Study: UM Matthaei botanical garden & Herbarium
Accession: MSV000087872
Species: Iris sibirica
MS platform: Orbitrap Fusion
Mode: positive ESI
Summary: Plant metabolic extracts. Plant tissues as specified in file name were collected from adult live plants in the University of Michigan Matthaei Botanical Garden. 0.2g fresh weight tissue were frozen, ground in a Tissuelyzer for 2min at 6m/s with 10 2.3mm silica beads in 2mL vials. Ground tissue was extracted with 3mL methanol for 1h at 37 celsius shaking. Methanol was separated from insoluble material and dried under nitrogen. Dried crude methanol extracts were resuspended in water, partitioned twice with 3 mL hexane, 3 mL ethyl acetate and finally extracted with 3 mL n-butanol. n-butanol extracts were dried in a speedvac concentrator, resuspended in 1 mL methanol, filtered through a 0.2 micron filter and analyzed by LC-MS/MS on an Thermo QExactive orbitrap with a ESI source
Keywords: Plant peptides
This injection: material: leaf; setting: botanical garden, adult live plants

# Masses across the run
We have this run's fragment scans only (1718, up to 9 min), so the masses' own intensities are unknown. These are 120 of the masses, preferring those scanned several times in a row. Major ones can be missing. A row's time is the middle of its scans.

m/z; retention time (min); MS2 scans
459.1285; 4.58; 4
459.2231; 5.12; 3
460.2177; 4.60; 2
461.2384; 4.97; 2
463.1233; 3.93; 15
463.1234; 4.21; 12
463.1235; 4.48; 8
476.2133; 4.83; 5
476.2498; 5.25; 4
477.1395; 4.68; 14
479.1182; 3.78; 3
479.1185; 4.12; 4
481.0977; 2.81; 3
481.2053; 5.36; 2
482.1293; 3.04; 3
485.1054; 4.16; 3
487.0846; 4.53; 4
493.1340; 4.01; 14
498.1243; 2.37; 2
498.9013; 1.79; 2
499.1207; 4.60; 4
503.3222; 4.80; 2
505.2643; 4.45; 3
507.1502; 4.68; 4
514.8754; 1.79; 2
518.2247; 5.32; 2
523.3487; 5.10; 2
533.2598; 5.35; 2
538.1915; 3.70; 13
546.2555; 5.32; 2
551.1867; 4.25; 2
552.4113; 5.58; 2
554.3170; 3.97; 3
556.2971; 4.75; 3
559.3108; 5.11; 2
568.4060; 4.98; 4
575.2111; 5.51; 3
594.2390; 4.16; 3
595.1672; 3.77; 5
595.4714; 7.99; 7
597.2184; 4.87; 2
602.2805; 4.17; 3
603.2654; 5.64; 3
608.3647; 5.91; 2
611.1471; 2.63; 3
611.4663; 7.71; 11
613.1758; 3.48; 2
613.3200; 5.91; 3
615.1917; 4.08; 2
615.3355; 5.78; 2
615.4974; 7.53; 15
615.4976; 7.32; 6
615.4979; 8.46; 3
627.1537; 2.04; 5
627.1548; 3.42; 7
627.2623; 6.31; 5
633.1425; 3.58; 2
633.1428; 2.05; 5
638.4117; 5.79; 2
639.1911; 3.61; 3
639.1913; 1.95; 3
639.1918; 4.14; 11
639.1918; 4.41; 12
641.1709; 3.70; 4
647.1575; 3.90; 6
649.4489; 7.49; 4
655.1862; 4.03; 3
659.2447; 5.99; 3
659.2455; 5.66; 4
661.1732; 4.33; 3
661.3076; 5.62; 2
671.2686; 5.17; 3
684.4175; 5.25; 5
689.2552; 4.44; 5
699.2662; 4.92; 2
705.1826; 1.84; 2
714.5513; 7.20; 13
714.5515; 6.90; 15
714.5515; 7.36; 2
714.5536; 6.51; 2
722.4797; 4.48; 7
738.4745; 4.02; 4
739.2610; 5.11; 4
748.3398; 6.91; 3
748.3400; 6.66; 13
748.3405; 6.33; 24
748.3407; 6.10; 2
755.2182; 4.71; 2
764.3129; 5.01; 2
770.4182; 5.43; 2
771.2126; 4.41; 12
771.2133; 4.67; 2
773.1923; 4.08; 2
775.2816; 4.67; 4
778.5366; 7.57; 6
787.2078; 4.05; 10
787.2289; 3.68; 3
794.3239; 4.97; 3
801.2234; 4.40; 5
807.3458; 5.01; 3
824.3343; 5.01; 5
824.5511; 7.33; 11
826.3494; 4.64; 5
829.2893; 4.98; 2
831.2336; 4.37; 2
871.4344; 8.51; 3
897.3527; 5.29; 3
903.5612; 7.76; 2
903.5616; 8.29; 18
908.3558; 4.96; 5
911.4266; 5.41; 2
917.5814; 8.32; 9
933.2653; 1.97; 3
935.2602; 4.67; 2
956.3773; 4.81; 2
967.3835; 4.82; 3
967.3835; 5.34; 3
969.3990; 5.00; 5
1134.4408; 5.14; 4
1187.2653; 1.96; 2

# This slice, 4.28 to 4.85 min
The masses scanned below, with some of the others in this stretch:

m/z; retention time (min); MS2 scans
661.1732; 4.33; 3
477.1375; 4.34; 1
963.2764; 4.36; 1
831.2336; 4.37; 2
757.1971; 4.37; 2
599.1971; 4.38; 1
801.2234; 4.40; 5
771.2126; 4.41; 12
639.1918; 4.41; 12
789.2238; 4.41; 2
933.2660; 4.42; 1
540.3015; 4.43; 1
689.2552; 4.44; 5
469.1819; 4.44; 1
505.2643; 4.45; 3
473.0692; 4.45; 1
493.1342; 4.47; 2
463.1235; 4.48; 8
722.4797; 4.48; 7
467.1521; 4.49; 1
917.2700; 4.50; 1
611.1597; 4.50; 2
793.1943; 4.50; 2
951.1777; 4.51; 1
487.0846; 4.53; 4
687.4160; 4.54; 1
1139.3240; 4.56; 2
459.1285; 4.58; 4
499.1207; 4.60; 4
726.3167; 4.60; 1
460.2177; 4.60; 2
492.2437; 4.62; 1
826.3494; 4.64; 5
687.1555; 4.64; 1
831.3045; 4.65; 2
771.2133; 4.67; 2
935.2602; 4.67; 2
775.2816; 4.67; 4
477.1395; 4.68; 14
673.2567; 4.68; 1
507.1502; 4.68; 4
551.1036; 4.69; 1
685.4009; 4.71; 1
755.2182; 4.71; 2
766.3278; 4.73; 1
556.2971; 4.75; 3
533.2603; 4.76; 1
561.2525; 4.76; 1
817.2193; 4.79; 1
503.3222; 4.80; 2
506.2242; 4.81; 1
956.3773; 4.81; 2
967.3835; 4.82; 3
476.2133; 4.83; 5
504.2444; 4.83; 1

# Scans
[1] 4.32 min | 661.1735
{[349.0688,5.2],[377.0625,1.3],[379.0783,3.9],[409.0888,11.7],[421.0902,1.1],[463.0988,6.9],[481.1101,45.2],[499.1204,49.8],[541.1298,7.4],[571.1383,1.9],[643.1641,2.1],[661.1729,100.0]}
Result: Ion C29H34NaO16+, likely [M+Na]+ of C29H34O16; structure open. Estimated probability 0.98.
Peaks:
- 349.0688 C18H14NaO6+
- 379.0783 C19H16NaO7+
- 409.0888 C20H18NaO8+
- 463.0988 C23H20NaO9+ (C6H14O7 lost)
- 481.1101 C23H22NaO10+ (C6H12O6 lost)
- 499.1204 C23H24NaO11+ (C6H10O5 lost)
- 643.1641 C29H32NaO15+ (H2O lost)
- 661.1729 C29H34NaO16+ (precursor)

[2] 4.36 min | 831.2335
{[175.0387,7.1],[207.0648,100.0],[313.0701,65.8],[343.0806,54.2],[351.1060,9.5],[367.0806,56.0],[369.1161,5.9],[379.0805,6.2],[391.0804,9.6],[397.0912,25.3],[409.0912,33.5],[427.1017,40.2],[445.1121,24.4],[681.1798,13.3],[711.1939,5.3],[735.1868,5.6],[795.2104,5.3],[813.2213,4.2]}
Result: Ion C39H43O20+, likely [M+H]+ of C39H42O20; structure open. Estimated probability 0.96. Likely class: Flavonoids.
Peaks:
- 175.0387 C10H7O3+
- 207.0648 C11H11O4+
- 313.0701 C17H13O6+
- 343.0806 C18H15O7+
- 367.0806 C20H15O7+
- 379.0805 C21H15O7+
- 391.0804 C22H15O7+
- 397.0912 C21H17O8+
- 409.0912 C22H17O8+
- 427.1017 C22H19O9+
- 445.1121 C22H21O10+
- 681.1798 C34H33O15+ (C5H10O5 lost)
- 711.1939 C35H35O16+ (C4H8O4 lost)
- 813.2213 C39H41O19+ (H2O lost)
Ranked candidates for C39H42O20 [M+H]+:
- 7-O-(6-sinapoylglucosyl)isoscoparin, COc1cc(-c2cc(=O)c3c(O)c(C4OC(CO)C(O)C(O)C4O)c(OC4OC(COC(=O)C=Cc5cc(OC)c(O)c(OC)c5)C(O)C(O)C4O)cc3o2)ccc1O (22%)
- COc1cc(-c2cc(=O)c3c(O)c(C4OC(CO)C(O)C(O)C4OC4OC(COC(=O)C=Cc5cc(OC)c(O)c(OC)c5)C(O)C(O)C4O)c(O)cc3o2)ccc1O (in silico) (12%)
- not listed (66%)

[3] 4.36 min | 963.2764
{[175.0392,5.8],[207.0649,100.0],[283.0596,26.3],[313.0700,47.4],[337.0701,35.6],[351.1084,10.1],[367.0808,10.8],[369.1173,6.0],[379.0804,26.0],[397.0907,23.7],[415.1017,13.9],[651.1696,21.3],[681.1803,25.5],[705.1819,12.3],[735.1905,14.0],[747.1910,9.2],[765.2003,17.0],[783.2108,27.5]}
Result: Ion C44H51O24+, likely [M+H]+ of C44H50O24; structure open. Estimated probability 0.88.
Peaks:
- 175.0392 C10H7O3+
- 207.0649 C11H11O4+
- 283.0596 C16H11O5+
- 313.0700 C17H13O6+
- 337.0701 C19H13O6+
- 351.1084 C17H19O8+
- 367.0808 C20H15O7+
- 369.1173 C17H21O9+
- 379.0804 C21H15O7+
- 397.0907 C21H17O8+
- 415.1017 C21H19O9+
- 651.1696 C33H31O14+
- 681.1803 C34H33O15+
- 705.1819 C36H33O15+
- 735.1905 C37H35O16+
- 765.2003 C38H37O17+ (C6H14O7 lost)
- 783.2108 C38H39O18+ (C6H12O6 lost)

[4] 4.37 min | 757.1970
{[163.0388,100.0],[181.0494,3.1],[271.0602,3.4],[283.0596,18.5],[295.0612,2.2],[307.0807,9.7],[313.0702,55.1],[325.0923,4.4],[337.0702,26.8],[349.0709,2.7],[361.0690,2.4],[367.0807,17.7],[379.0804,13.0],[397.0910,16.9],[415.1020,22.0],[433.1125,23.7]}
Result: Tentatively O=C(C=Cc1ccc(O)c(O)c1)OCC1OC(OC2C(c3c(O)cc4oc(-c5ccc(O)cc5)cc(=O)c4c3O)OC(CO)C(O)C2O)C(O)C(O)C1O or a related isomer (C36H36O18, [M+H]+). Estimated probability 0.53. Likely class: Flavonoids.
Peaks:
- 163.0388 C9H7O3+
- 283.0596 C16H11O5+
- 307.0807 C15H15O7+
- 313.0702 C17H13O6+
- 325.0923 C15H17O8+
- 337.0702 C19H13O6+
- 367.0807 C20H15O7+
- 379.0804 C21H15O7+
- 397.0910 C21H17O8+
- 415.1020 C21H19O9+
- 433.1125 C21H21O10+
Ranked candidates for C36H36O18 [M+H]+:
- O=C(C=Cc1ccc(O)c(O)c1)OCC1OC(OC2C(c3c(O)cc4oc(-c5ccc(O)cc5)cc(=O)c4c3O)OC(CO)C(O)C2O)C(O)C(O)C1O (23%)
- Isovitexin 7-O-(6'''-caffeoyl)-glucopyranoside, O=C(C=Cc1ccc(O)c(O)c1)OCC1OC(Oc2cc3oc(-c4ccc(O)cc4)cc(=O)c3c(O)c2C2OC(CO)C(O)C(O)C2O)C(O)C(O)C1O (8%)
- not listed (69%)

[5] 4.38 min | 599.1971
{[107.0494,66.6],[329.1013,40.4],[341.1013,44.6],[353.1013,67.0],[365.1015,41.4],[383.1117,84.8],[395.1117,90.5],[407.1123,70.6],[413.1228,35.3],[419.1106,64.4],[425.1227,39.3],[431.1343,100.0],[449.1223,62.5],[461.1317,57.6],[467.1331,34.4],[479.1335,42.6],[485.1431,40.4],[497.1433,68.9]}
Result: Tentatively Phloretin + C-Hex, C-Hex, O=C(CCc1ccc(O)cc1)c1c(O)c(C2OC(CO)C(O)C(O)C2O)c(O)c(C2OC(CO)C(O)C(O)C2O)c1O (C27H34O15, [M+H]+).

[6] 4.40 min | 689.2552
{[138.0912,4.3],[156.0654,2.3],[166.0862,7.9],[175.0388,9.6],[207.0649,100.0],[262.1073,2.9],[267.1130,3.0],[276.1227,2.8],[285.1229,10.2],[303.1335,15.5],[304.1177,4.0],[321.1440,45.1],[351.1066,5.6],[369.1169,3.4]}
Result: Low-mass fragments fit 166.0862 C9H12NO2+. Ranked ion formulas (unconfirmed): C33H41N2O14+, score 0.35.

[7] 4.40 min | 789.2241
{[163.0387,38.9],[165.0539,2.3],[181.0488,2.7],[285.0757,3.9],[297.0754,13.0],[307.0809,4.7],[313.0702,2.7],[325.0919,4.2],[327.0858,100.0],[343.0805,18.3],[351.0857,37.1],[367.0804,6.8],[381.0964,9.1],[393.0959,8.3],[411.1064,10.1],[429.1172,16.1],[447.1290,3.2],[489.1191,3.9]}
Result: Ion C37H41O19+, likely [M+H]+ of C37H40O19; structure open. This scan alone may not settle the call. Estimated probability 0.82.
Peaks:
- 163.0387 C9H7O3+
- 297.0754 C17H13O5+
- 307.0809 C15H15O7+
- 325.0919 C15H17O8+
- 327.0858 C18H15O6+
- 343.0805 C18H15O7+
- 351.0857 C20H15O6+
- 367.0804 C20H15O7+
- 381.0964 C21H17O7+
- 393.0959 C22H17O7+
- 411.1064 C22H19O8+
- 429.1172 C22H21O9+

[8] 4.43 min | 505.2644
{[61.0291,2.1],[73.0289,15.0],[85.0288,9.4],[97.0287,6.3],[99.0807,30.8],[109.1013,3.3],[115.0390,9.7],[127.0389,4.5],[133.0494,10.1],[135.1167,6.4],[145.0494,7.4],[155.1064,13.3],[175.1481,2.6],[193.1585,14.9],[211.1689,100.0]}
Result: Composition C24H41O11+; not identified further. Estimated probability 0.99.
Peaks:
- 73.0289 C3H5O2+
- 85.0288 C4H5O2+
- 97.0287 C5H5O2+
- 99.0807 C6H11O+
- 115.0390 C5H7O3+
- 127.0389 C6H7O3+
- 133.0494 C5H9O4+
- 135.1167 C10H15+
- 145.0494 C6H9O4+
- 155.1064 C9H15O2+
- 193.1585 C13H21O+
- 211.1689 C13H23O2+

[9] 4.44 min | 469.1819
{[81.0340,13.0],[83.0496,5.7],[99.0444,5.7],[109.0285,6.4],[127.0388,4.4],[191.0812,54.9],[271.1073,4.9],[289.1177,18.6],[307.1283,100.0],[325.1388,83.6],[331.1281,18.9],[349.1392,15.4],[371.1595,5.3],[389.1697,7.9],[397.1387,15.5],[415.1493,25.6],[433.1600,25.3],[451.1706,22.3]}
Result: Tentative composition C21H29N2O10+. Estimated probability 0.85.
Peaks:
- 81.0340 C5H5O+
- 83.0496 C5H7O+
- 99.0444 C5H7O2+
- 109.0285 C6H5O2+
- 127.0388 C6H7O3+
- 191.0812 C10H11N2O2+
- 271.1073 C15H15N2O3+ (C6H14O7 lost)
- 289.1177 C15H17N2O4+ (C6H12O6 lost)
- 307.1283 C15H19N2O5+ (C6H10O5 lost)
- 325.1388 C15H21N2O6+ (C6H8O4 lost)
- 331.1281 C17H19N2O5+ (C4H10O5 lost)
- 349.1392 C17H21N2O6+ (C4H8O4 lost)
- 371.1595 C20H23N2O5+
- 389.1697 C20H25N2O6+ (CH4O4 lost)
- 397.1387 C21H21N2O6+
- 415.1493 C21H23N2O7+ (3 H2O lost)
- 433.1600 C21H25N2O8+ (2 H2O lost)
- 451.1706 C21H27N2O9+ (H2O lost)

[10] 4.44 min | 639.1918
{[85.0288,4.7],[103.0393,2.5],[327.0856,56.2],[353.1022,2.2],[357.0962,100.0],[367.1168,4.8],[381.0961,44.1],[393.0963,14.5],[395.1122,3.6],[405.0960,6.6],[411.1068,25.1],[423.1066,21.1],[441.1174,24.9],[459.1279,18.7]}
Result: Elutes with scan 1, and the two masses fit one molecule, C29H34O16, as [M+Na]+ there and [M+H]+ here. That would make the ion C29H35O16+.
Peaks:
- 85.0288 C4H5O2+
- 327.0856 C18H15O6+
- 357.0962 C19H17O7+
- 367.1168 C21H19O6+
- 381.0961 C21H17O7+
- 411.1068 C22H19O8+
- 441.1174 C23H21O9+ (C6H14O7 lost)
- 459.1279 C23H23O10+ (C6H12O6 lost)

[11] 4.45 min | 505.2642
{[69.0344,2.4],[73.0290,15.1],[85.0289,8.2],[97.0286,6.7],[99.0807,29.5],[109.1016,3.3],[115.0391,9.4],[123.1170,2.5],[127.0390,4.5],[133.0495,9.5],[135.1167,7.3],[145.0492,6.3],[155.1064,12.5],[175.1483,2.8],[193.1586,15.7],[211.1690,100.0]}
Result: Composition C24H41O11+; not identified further. Estimated probability 0.99.
Peaks:
- 73.0290 C3H5O2+
- 85.0289 C4H5O2+
- 97.0286 C5H5O2+
- 99.0807 C6H11O+
- 115.0391 C5H7O3+
- 127.0390 C6H7O3+
- 133.0495 C5H9O4+
- 135.1167 C10H15+
- 145.0492 C6H9O4+
- 155.1064 C9H15O2+
- 193.1586 C13H21O+
- 211.1690 C13H23O2+

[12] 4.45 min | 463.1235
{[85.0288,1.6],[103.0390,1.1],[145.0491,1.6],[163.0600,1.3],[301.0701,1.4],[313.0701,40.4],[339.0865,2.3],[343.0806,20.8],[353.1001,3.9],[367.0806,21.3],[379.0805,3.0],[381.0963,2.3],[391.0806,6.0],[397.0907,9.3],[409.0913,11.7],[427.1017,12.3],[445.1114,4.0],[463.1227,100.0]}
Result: Composition C22H23O11+; not identified further. Estimated probability 1.00. Likely class: Flavonoids.
Peaks:
- 85.0288 C4H5O2+
- 145.0491 C6H9O4+
- 313.0701 C17H13O6+ (C5H10O5 lost)
- 339.0865 C19H15O6+ (C3H8O5 lost)
- 343.0806 C18H15O7+ (C4H8O4 lost)
- 367.0806 C20H15O7+
- 379.0805 C21H15O7+
- 381.0963 C21H17O7+
- 391.0806 C22H15O7+
- 397.0907 C21H17O8+
- 409.0913 C22H17O8+ (3 H2O lost)
- 427.1017 C22H19O9+ (2 H2O lost)
- 463.1227 C22H23O11+ (precursor)

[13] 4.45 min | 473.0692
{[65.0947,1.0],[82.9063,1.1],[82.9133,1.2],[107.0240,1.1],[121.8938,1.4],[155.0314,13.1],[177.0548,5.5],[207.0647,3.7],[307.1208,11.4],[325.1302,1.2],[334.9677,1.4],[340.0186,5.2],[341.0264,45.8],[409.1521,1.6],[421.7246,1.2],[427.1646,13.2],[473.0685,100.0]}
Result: Ion C20H18NaO12+, likely [M+Na]+ of C20H18O12; structure open. Estimated probability 0.87.
Peaks:
- 155.0314 C5H8NaO4+
- 177.0548 C10H9O3+
- 207.0647 C11H11O4+
- 340.0186 C15H9NaO8+•
- 341.0264 C15H10NaO8+ (C5H8O4 lost)
- 473.0685 C20H18NaO12+ (precursor)
Ranked candidates for C20H18O12 [M+Na]+:
- O=c1c(O)c(-c2cc(O)c(O)c(OC3OC(CO)C(O)C3O)c2)oc2cc(O)cc(O)c12 (13%)
- Betmidin, O=c1c(OC2OC(CO)C(O)C2O)c(-c2cc(O)c(O)c(O)c2)oc2cc(O)cc(O)c12 (5%)
- Myricetin-3-O-xyloside, O=c1c(OC2OCC(O)C(O)C2O)c(-c2cc(O)c(O)c(O)c2)oc2cc(O)cc(O)c12 (4%)
- not listed (78%)

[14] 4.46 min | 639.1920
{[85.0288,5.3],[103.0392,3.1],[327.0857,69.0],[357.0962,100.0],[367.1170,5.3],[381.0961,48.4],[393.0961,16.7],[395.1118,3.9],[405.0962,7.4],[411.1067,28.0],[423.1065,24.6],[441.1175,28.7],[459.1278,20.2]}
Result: Appears at about the same time as scan 1, and together they fit one molecule, C29H34O16, as [M+Na]+ there and [M+H]+ here. So this ion is probably C29H35O16+.
Peaks:
- 103.0392 C4H7O3+
- 327.0857 C18H15O6+
- 357.0962 C19H17O7+
- 367.1170 C21H19O6+
- 381.0961 C21H17O7+
- 395.1118 C22H19O7+
- 411.1067 C22H19O8+
- 441.1175 C23H21O9+ (C6H14O7 lost)
- 459.1278 C23H23O10+ (C6H12O6 lost)

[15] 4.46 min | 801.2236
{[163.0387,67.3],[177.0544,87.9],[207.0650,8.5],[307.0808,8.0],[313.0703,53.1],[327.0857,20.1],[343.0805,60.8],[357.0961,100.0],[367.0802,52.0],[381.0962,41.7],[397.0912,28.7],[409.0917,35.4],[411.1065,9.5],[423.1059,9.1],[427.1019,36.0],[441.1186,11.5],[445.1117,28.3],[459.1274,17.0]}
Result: Ion C38H41O19+, likely [M+H]+ of C38H40O19; structure open. Estimated probability 0.94. Likely class: Flavonoids.
Peaks:
- 163.0387 C9H7O3+
- 177.0544 C10H9O3+
- 207.0650 C11H11O4+
- 307.0808 C15H15O7+
- 313.0703 C17H13O6+
- 327.0857 C18H15O6+
- 343.0805 C18H15O7+
- 357.0961 C19H17O7+
- 367.0802 C20H15O7+
- 381.0962 C21H17O7+
- 397.0912 C21H17O8+
- 409.0917 C22H17O8+
- 411.1065 C22H19O8+
- 427.1019 C22H19O9+
- 441.1186 C23H21O9+
- 445.1117 C22H21O10+
- 459.1274 C23H23O10+

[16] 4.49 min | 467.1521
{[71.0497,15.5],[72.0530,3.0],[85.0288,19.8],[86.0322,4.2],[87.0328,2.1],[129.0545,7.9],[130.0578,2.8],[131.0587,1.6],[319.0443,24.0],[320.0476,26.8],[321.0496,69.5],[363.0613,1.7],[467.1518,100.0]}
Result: Composition C20H28NaO11+; not identified further. This ion alone may not settle the call.

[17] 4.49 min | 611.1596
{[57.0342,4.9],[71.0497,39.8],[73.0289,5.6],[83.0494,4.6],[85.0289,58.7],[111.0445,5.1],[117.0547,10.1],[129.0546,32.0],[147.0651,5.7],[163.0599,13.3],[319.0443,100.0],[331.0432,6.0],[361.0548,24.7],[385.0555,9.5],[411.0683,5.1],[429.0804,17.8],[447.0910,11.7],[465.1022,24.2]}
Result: Composition C27H31O16+; not identified further. Estimated probability 0.99. Likely class: Flavonoids.
Peaks:
- 57.0342 C3H5O+
- 71.0497 C4H7O+
- 73.0289 C3H5O2+
- 83.0494 C5H7O+
- 85.0289 C4H5O2+
- 111.0445 C6H7O2+
- 117.0547 C5H9O3+
- 129.0546 C6H9O3+
- 147.0651 C6H11O4+
- 163.0599 C6H11O5+
- 319.0443 C15H11O8+
- 361.0548 C17H13O9+
- 385.0555 C19H13O9+
- 429.0804 C21H17O10+ (C6H14O6 lost)
- 447.0910 C21H19O11+ (C6H12O5 lost)
- 465.1022 C21H21O12+ (C6H10O4 lost)

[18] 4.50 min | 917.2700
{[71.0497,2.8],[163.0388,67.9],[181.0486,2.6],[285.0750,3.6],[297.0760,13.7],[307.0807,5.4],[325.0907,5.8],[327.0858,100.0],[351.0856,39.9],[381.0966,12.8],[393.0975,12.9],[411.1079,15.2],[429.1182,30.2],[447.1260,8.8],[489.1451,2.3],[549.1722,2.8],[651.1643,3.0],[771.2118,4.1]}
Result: Tentative composition C43H49O22+. Estimated probability 0.75. Likely class: Flavonoids.
Peaks:
- 163.0388 C9H7O3+
- 297.0760 C17H13O5+
- 307.0807 C15H15O7+
- 327.0858 C18H15O6+
- 351.0856 C20H15O6+
- 381.0966 C21H17O7+
- 393.0975 C22H17O7+
- 411.1079 C22H19O8+
- 429.1182 C22H21O9+
- 771.2118 C37H39O18+ (C6H10O4 lost)

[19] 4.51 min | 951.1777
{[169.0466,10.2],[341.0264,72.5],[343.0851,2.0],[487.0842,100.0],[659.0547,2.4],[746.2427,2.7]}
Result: Composition C42H40NaO24+; not identified further. Estimated probability 0.95. Likely class: Flavonoids.
Peaks:
- 169.0466 C6H10NaO4+
- 341.0264 C15H10NaO8+
- 487.0842 C21H20NaO12+

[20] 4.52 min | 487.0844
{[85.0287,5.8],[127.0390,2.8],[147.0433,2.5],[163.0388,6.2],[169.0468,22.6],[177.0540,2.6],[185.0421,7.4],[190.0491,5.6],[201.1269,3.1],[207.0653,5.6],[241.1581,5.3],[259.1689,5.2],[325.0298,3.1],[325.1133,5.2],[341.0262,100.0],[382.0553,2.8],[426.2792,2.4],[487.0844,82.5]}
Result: [M+Na]+ of C21H20O12; probably Myricitrin, CC1OC(Oc2c(-c3cc(O)c(O)c(O)c3)oc3cc(O)cc(O)c3c2=O)C(O)C(O)C1O or a near isomer. Estimated probability 0.79. Likely class: Flavonoids.
Peaks:
- 85.0287 C4H5O2+
- 163.0388 C9H7O3+
- 169.0468 C6H10NaO4+
- 185.0421 C6H10NaO5+
- 207.0653 C11H11O4+
- 341.0262 C15H10NaO8+ (C6H10O4 lost)
- 487.0844 C21H20NaO12+ (precursor)

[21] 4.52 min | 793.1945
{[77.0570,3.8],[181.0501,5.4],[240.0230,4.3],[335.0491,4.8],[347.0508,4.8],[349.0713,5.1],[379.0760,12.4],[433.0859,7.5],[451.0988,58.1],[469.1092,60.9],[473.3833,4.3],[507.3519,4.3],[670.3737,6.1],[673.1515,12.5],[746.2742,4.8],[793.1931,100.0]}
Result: Tentatively isovitexin 7-O-[isoferuloyl]-glucoside, COc1ccc(C=CC(=O)OCC2OC(Oc3cc4oc(-c5ccc(O)cc5)cc(=O)c4c(O)c3C3OC(CO)C(O)C(O)C3O)C(O)C(O)C2O)cc1O or a related isomer (C37H38O18, [M+Na]+). Estimated probability 0.52. Likely class: Flavonoids.
Peaks:
- 181.0501 C9H9O4+
- 349.0713 C20H13O6+
- 451.0988 C22H20NaO9+
- 469.1092 C22H22NaO10+
- 673.1515 C33H30NaO14+ (C4H8O4 lost)
- 793.1931 C37H38NaO18+ (precursor)

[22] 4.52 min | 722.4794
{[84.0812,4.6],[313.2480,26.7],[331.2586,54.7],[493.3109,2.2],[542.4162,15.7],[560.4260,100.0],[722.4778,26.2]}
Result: Neutral losses: C6H10O5 to 560.4260, C6H12O6 to 542.4162.

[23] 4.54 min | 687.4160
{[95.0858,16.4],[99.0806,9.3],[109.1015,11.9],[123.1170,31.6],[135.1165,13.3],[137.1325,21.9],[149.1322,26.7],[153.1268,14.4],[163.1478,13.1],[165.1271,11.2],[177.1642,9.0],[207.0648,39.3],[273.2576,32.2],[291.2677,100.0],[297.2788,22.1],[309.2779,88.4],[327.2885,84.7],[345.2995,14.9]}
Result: Ion C32H63O15+, likely [M+H]+ of C32H62O15; structure open. Estimated probability 0.77.
Peaks:
- 95.0858 C7H11+
- 99.0806 C6H11O+
- 109.1015 C8H13+
- 123.1170 C9H15+
- 135.1165 C10H15+
- 137.1325 C10H17+
- 149.1322 C11H17+
- 153.1268 C10H17O+
- 163.1478 C12H19+
- 165.1271 C11H17O+
- 177.1642 C13H21+
- 207.0648 C11H11O4+
- 273.2576 C20H33+
- 291.2677 C20H35O+
- 297.2788 C19H37O2+
- 309.2779 C20H37O2+
- 327.2885 C20H39O3+
- 345.2995 C20H41O4+

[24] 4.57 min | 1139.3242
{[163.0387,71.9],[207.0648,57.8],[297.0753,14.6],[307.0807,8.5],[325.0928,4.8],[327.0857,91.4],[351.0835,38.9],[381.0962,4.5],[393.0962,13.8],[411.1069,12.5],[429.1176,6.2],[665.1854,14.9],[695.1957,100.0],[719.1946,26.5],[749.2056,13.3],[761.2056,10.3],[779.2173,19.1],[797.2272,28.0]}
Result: Ion C54H59O27+, likely [M+H]+ of C54H58O27; structure open. Estimated probability 0.79. Likely class: Flavonoids.
Peaks:
- 163.0387 C9H7O3+
- 207.0648 C11H11O4+
- 297.0753 C17H13O5+
- 307.0807 C15H15O7+
- 327.0857 C18H15O6+
- 381.0962 C21H17O7+
- 393.0962 C22H17O7+
- 411.1069 C22H19O8+
- 429.1176 C22H21O9+
- 665.1854 C34H33O14+
- 695.1957 C35H35O15+
- 749.2056 C38H37O16+
- 761.2056 C39H37O16+
- 779.2173 C39H39O17+
- 797.2272 C39H41O18+

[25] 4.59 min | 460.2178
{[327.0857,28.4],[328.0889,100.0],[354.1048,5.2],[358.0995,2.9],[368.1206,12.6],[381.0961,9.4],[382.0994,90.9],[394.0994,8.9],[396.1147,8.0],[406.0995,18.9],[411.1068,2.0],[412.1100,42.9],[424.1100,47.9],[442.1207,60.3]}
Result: Composition C21H34NO10+; not identified further. This scan alone may not settle the call. Much of the strong signal is not assigned to this ion.

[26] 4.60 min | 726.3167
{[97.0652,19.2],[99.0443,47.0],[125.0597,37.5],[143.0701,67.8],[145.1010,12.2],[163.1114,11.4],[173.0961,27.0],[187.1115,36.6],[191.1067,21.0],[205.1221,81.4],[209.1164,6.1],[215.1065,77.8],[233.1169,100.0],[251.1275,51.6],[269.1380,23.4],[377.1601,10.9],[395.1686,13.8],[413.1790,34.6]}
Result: Tentative composition C31H52NO18+. This ion alone may not settle the call. Estimated probability 0.54.
Peaks:
- 97.0652 C6H9O+
- 99.0443 C5H7O2+
- 125.0597 C7H9O2+
- 143.0701 C7H11O3+
- 145.1010 C11H13+
- 163.1114 C11H15O+
- 173.0961 C12H13O+
- 187.1115 C13H15O+
- 191.1067 C12H15O2+
- 205.1221 C13H17O2+
- 209.1164 C12H17O3+
- 215.1065 C14H15O2+
- 233.1169 C14H17O3+
- 251.1275 C14H19O4+
- 269.1380 C14H21O5+
- 377.1601 C20H25O7+

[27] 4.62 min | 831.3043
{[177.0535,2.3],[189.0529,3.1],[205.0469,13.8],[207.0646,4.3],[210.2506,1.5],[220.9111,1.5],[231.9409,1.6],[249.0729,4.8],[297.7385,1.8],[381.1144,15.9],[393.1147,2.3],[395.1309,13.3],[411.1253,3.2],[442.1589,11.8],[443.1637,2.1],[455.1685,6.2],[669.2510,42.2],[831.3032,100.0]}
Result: Ion C39H52NaO18+, likely [M+Na]+ of C39H52O18; structure open. Estimated probability 0.94. Likely class: Lignan glycosides.
Peaks:
- 189.0529 C9H10NaO3+
- 205.0469 C9H10NaO4+
- 207.0646 C11H11O4+
- 249.0729 C11H14NaO5+
- 393.1147 C17H22NaO9+
- 395.1309 C17H24NaO9+
- 411.1253 C17H24NaO10+
- 442.1589 C22H27NaO8+•
- 455.1685 C23H28NaO8+
- 669.2510 C33H42NaO13+ (C6H10O5 lost)
- 831.3032 C39H52NaO18+ (precursor)
Ranked candidates for C39H52O18 [M+Na]+:
- COc1cc(CC2COC(c3cc(OC)c(OC(CO)C(O)c4cc(OC)c(OC5OC(CO)C(O)C(O)C5O)c(OC)c4)c(OC)c3)C2CO)cc(OC)c1O (in silico) (7%)
- COc1cc(C(O)C(CO)Oc2c(OC)cc(C3OCC(Cc4cc(OC)c(OC5OC(CO)C(O)C(O)C5O)c(OC)c4)C3CO)cc2OC)cc(OC)c1O (in silico) (4%)
- not listed (89%)

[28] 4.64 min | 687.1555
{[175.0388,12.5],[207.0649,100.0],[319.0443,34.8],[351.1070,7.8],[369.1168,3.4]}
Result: Ion C32H31O17+, likely [M+H]+ of C32H30O17; structure open. Estimated probability 0.98. Likely class: Flavonoids.
Peaks:
- 175.0388 C10H7O3+
- 207.0649 C11H11O4+
- 319.0443 C15H11O8+
- 351.1070 C17H19O8+
Ranked candidates for C32H30O17 [M+H]+:
- COc1cc(C=CC(=O)OCC2OC(Oc3c(-c4cc(O)c(O)c(O)c4)oc4cc(O)cc(O)c4c3=O)C(O)C(O)C2O)cc(OC)c1O (in silico) (17%)
- not listed (83%)

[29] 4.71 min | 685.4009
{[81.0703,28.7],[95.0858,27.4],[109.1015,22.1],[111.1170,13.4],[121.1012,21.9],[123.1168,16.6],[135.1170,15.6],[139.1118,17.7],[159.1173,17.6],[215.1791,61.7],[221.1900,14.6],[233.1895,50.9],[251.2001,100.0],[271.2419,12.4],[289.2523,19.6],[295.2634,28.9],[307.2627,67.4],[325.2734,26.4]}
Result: Tentative composition C32H61O15+. This scan alone may not settle the call. Estimated probability 0.79.
Peaks:
- 81.0703 C6H9+
- 95.0858 C7H11+
- 109.1015 C8H13+
- 111.1170 C8H15+
- 121.1012 C9H13+
- 123.1168 C9H15+
- 135.1170 C10H15+
- 139.1118 C9H15O+
- 159.1173 C12H15+
- 215.1791 C16H23+
- 221.1900 C15H25O+
- 233.1895 C16H25O+
- 251.2001 C16H27O2+
- 271.2419 C20H31+
- 289.2523 C20H33O+
- 295.2634 C19H35O2+
- 307.2627 C20H35O2+
- 325.2734 C20H37O3+

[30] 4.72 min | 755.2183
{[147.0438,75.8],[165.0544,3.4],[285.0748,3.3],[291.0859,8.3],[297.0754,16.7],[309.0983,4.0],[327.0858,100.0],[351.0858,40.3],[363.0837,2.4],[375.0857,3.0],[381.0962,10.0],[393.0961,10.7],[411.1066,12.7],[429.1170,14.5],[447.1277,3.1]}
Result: Ion C37H39O17+, likely [M+H]+ of C37H38O17; structure open. Estimated probability 1.00.
Peaks:
- 147.0438 C9H7O2+
- 291.0859 C15H15O6+
- 297.0754 C17H13O5+
- 327.0858 C18H15O6+
- 351.0858 C20H15O6+
- 381.0962 C21H17O7+
- 393.0961 C22H17O7+
- 411.1066 C22H19O8+
- 429.1170 C22H21O9+
Ranked candidates for C37H38O17 [M+H]+:
- COc1cc2oc(-c3ccc(O)cc3)cc(=O)c2c(O)c1C1OC(CO)C(O)C(O)C1OC1OC(COC(=O)C=Cc2ccc(O)cc2)C(O)C(O)C1O (18%)
- not listed (82%)

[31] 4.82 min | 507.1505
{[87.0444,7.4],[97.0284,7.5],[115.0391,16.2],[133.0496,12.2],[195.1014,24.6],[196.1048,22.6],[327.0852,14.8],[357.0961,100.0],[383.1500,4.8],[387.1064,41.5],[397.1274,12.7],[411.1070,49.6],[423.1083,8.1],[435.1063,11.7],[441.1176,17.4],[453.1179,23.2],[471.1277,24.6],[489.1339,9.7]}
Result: Ion C24H27O12+, likely [M+H]+ of C24H26O12; structure open. Estimated probability 0.94.
Peaks:
- 87.0444 C4H7O2+
- 97.0284 C5H5O2+
- 115.0391 C5H7O3+
- 133.0496 C5H9O4+
- 195.1014 C11H15O3+
- 357.0961 C19H17O7+ (C5H10O5 lost)
- 383.1500 C22H23O6+ (C2H4O6 lost)
- 387.1064 C20H19O8+ (C4H8O4 lost)
- 397.1274 C22H21O7+ (C2H6O5 lost)
- 411.1070 C22H19O8+
- 423.1083 C23H19O8+
- 435.1063 C24H19O8+
- 441.1176 C23H21O9+
- 453.1179 C24H21O9+ (3 H2O lost)
- 471.1277 C24H23O10+ (2 H2O lost)

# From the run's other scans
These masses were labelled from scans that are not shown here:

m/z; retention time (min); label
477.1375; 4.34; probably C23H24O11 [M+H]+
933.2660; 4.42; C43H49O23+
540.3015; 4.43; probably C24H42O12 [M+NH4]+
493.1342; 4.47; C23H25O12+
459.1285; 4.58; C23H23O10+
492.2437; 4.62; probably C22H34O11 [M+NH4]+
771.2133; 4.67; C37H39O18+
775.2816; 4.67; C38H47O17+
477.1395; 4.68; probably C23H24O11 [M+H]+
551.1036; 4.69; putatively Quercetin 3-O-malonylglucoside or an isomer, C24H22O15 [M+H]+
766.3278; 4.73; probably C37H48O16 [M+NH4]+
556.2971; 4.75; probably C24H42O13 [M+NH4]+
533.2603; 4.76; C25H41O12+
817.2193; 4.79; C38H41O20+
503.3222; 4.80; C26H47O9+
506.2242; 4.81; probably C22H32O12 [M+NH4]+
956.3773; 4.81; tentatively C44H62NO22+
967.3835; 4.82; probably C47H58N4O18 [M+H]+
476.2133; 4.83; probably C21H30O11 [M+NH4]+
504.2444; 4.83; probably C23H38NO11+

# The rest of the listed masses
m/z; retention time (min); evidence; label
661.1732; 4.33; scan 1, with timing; probably [M+Na]+ of the molecule that gives 639.1918 (C29H34O16)
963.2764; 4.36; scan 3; probably C44H50O24 [M+H]+
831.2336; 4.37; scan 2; probably C39H42O20 [M+H]+
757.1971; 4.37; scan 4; tentatively O=C(C=Cc1ccc(O)c(O)c1)OCC1OC(OC2C(c3c(O)cc4oc(-c5ccc(O)cc5)cc(=O)c4c3O)OC(CO)C(O)C2O)C(O)C(O)C1O or an isomer, C36H36O18 [M+H]+
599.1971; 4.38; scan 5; tentatively Phloretin + C-Hex, C-Hex, C27H34O15 [M+H]+
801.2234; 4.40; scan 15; probably C38H40O19 [M+H]+
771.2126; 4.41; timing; probably [M+H-H2O]+ of the molecule that gives 789.2238 (C37H40O19)
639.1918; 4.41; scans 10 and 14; probably C29H34O16 [M+H]+
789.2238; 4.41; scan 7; probably C37H40O19 [M+H]+
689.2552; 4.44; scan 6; unknown
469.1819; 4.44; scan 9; tentatively C21H29N2O10+
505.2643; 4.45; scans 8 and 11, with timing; probably [M+H-H2O]+ of the molecule that gives 540.3015 (C24H42O12)
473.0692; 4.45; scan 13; probably C20H18O12 [M+Na]+
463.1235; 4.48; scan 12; C22H23O11+
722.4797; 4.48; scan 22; unknown
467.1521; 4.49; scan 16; probably C20H28NaO11+
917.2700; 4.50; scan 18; tentatively C43H49O22+
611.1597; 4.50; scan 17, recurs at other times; C27H31O16+ (perhaps background, or a peak's tail)
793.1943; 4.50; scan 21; tentatively isovitexin 7-O-[isoferuloyl]-glucoside or an isomer, C37H38O18 [M+Na]+
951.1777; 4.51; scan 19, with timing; probably [2M+Na]+ of the molecule that gives 487.0846 (likely Myricitrin or an isomer)
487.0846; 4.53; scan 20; likely Myricitrin or an isomer, C21H20O12 [M+Na]+
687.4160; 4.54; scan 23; probably C32H62O15 [M+H]+
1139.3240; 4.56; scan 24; probably C54H58O27 [M+H]+
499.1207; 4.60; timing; probably [M+Na]+ of the molecule that gives 477.1395 (C23H24O11)
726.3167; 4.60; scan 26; tentatively C31H52NO18+
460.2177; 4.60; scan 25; probably C21H34NO10+ (the spectrum may be mixed)
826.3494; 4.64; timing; probably [M+NH4]+ of the molecule that gives 831.3045 (C39H52O18)
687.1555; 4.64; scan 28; probably C32H30O17 [M+H]+
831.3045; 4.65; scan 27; probably C39H52O18 [M+Na]+
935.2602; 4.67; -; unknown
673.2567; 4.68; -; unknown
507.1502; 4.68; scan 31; probably C24H26O12 [M+H]+
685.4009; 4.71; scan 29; tentatively C32H61O15+
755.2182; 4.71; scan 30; probably C37H38O17 [M+H]+
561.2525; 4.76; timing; probably [M+Na]+ of the molecule that gives 556.2971 (C24H42O13)

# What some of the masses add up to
- At 4.41 min, 2 masses probably come from one molecule, C29H34O16: 639.1918 [M+H]+ and 661.1732 [M+Na]+.
- At 4.41 min, 2 masses probably come from one molecule, C37H40O19: 789.2238 [M+H]+ and 771.2126 [M+H-H2O]+.
- At 4.43 min, 2 masses probably come from one molecule, C24H42O12: 540.3015 [M+NH4]+ and 505.2643 [M+H-H2O]+.
- At 4.53 min, 2 masses probably come from one molecule, likely Myricitrin or an isomer (C21H20O12): 487.0846 [M+Na]+ and 951.1777 [2M+Na]+.
- At 4.65 min, 2 masses probably come from one molecule, C39H52O18: 831.3045 [M+Na]+ and 826.3494 [M+NH4]+.
- At 4.68 min, 2 masses probably come from one molecule, C23H24O11: 477.1395 [M+H]+ and 499.1207 [M+Na]+.
- At 4.75 min, 2 masses probably come from one molecule, C24H42O13: 556.2971 [M+NH4]+ and 561.2525 [M+Na]+.